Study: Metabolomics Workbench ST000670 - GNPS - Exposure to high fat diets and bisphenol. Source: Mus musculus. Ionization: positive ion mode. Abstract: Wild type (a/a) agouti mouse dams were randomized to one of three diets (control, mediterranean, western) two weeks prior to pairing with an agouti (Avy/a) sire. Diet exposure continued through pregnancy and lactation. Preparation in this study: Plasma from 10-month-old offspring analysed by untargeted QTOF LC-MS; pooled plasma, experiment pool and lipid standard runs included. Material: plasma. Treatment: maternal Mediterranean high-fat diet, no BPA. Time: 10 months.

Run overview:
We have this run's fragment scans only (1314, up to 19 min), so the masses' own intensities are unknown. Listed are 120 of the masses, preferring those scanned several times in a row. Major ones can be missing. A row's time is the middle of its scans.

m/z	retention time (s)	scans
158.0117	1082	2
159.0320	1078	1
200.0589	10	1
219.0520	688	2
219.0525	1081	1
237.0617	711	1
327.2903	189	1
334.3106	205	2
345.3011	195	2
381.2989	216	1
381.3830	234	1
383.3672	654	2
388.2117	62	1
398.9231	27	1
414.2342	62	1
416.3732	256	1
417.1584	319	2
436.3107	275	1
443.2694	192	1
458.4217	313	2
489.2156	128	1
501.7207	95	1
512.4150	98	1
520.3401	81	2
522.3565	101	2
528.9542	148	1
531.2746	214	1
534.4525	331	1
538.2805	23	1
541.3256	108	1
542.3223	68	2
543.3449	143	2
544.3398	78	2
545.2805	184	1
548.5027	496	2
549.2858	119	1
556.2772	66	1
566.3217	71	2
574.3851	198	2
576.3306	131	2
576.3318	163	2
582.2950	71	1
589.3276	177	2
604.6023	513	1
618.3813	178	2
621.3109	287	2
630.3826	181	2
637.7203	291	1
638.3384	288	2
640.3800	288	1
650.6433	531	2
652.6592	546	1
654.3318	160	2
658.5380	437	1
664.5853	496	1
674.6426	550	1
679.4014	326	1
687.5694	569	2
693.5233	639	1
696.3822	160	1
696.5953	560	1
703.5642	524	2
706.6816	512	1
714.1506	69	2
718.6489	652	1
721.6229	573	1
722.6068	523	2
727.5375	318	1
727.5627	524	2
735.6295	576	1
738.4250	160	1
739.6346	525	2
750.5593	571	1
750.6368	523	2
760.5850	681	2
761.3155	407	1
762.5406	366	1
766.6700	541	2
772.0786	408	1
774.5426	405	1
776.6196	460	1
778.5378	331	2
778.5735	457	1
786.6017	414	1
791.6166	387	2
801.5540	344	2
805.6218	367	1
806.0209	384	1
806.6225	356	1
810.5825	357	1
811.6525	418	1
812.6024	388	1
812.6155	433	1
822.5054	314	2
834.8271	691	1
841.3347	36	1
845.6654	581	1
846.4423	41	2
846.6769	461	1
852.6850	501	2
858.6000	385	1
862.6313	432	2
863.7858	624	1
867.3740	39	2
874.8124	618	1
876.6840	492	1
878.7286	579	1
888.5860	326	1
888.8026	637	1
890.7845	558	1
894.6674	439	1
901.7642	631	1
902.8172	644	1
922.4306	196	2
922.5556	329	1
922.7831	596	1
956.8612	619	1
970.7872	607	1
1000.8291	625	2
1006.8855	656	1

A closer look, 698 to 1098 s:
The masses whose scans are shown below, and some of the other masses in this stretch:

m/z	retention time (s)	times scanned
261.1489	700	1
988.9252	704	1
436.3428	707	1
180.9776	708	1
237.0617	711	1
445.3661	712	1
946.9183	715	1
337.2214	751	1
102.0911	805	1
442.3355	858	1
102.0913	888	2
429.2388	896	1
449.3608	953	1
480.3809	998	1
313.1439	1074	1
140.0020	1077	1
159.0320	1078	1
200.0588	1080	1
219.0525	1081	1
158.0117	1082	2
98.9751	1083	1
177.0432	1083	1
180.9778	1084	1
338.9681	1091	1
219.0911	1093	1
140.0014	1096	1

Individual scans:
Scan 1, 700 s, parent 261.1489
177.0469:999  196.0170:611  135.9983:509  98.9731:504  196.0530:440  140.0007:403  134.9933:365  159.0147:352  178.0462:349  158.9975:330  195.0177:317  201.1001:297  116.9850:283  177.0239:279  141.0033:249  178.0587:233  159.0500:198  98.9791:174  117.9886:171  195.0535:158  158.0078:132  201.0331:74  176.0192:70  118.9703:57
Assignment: Composition C16H21O3+; not identified further. This ion alone may not settle the call. Some main peaks are unassigned, so the spectrum may be mixed.

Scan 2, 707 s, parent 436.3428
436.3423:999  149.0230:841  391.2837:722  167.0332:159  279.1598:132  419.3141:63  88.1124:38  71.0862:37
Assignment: Ion C26H46NO4+, likely [M+NH4]+ of C26H42O4; structure open. (p = 0.94). Likely class: Benzene and substituted derivatives.
Annotated peaks: 71.0862 C5H11+; 149.0230 C8H5O3+; 167.0332 C8H7O4+; 279.1598 C16H23O4+; 391.2837 C24H39O4+ (loss of C2H7N); 419.3141 C26H43O4+ (loss of NH3); 436.3423 C26H46NO4+ (precursor)

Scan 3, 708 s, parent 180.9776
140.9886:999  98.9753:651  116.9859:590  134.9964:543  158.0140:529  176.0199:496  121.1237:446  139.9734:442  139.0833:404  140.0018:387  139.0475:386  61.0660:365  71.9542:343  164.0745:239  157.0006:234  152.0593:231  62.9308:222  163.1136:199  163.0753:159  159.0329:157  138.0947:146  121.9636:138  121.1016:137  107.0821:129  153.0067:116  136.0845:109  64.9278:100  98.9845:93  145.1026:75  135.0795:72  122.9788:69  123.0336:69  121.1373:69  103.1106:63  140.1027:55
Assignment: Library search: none. No formula scored well.

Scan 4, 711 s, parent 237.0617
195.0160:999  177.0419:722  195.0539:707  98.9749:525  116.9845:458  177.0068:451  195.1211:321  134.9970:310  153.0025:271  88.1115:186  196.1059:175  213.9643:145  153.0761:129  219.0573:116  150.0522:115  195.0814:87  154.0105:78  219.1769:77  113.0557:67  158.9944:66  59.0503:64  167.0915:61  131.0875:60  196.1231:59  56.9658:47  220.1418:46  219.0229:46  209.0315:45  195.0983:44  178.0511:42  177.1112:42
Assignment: Reads as metal adduct ion. (p = 0.68)

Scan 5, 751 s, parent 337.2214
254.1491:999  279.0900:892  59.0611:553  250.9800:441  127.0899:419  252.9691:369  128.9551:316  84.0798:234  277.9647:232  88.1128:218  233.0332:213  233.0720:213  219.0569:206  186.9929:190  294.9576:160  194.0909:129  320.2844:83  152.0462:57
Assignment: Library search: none. No formula scored well. By mass alone: 88.1128 C5H14N+, 84.0798 C5H10N+, 59.0611 C2H7N2+. Possible markers: 84.0798 (lysine or pipecolate immonium).

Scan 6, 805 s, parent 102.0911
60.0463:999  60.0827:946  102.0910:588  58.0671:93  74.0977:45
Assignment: Best ion formula, uncertain: C5H12NO+.

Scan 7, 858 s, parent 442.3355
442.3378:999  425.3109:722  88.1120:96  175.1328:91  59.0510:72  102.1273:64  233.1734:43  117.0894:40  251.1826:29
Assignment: Likely PPG (7), CC(O)COC(C)COC(C)COC(C)COC(C)COC(C)COC(C)CO or a close isomer (C21H44O8, [M+NH4]+). (p = 0.76). Likely class: Organooxygen compounds.
Annotated peaks: 175.1328 C9H19O3+; 233.1734 C12H25O4+; 425.3109 C21H45O8+ (loss of NH3); 442.3378 C21H48NO8+ (precursor)
Chance of each structure for C21H44O8 [M+NH4]+: PPG (7), CC(O)COC(C)COC(C)COC(C)COC(C)COC(C)COC(C)CO, p=0.20; CC(O)COCC(C)OCC(C)OCC(C)OCC(C)OCC(C)OCC(C)O, p=0.07; OCCCOCCCOCCCOCCCOCCCOCCCOCCCO, p=0.06; something else, p=0.67

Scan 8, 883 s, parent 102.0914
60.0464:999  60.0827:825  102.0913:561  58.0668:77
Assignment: Best ion formula, uncertain: C5H12NO+.

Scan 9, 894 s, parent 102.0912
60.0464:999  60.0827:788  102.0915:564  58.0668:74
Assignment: Best ion formula, uncertain: C5H12NO+.

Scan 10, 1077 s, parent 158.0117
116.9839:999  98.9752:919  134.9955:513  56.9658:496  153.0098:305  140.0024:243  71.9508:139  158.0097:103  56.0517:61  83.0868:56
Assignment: Probably not a sample metabolite as such: calcium adduct ion, CaC4H8NO3+. (p = 0.91)

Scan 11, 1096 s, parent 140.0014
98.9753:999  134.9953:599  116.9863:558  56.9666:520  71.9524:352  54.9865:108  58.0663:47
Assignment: Reads as inorganic or metal-containing ion. (p = 0.80)

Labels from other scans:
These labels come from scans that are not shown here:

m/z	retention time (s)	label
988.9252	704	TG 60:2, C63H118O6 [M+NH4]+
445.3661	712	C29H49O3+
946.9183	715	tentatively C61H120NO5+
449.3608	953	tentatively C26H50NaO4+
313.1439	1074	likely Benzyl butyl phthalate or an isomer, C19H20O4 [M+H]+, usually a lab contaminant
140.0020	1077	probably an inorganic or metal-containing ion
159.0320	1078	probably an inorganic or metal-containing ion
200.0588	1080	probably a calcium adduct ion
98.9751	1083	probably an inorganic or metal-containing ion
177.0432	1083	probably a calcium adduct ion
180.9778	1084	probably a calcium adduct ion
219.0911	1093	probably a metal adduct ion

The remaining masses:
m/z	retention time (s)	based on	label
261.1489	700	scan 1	probably C16H21O3+ (the spectrum may be mixed)
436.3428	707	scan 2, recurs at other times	probably C26H42O4 [M+NH4]+ (perhaps background, or a peak's tail)
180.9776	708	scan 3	unassigned
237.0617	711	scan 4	probably a metal adduct ion
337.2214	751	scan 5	unassigned
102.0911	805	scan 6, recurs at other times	tentatively C5H12NO+ (perhaps background, or a peak's tail)
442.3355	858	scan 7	likely PPG (7) or an isomer, C21H44O8 [M+NH4]+, usually a lab contaminant
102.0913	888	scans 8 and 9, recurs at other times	tentatively C5H12NO+ (perhaps background, or a peak's tail)
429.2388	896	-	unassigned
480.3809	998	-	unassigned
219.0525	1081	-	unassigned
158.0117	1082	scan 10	probably a calcium adduct ion
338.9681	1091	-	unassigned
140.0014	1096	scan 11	probably an inorganic or metal-containing ion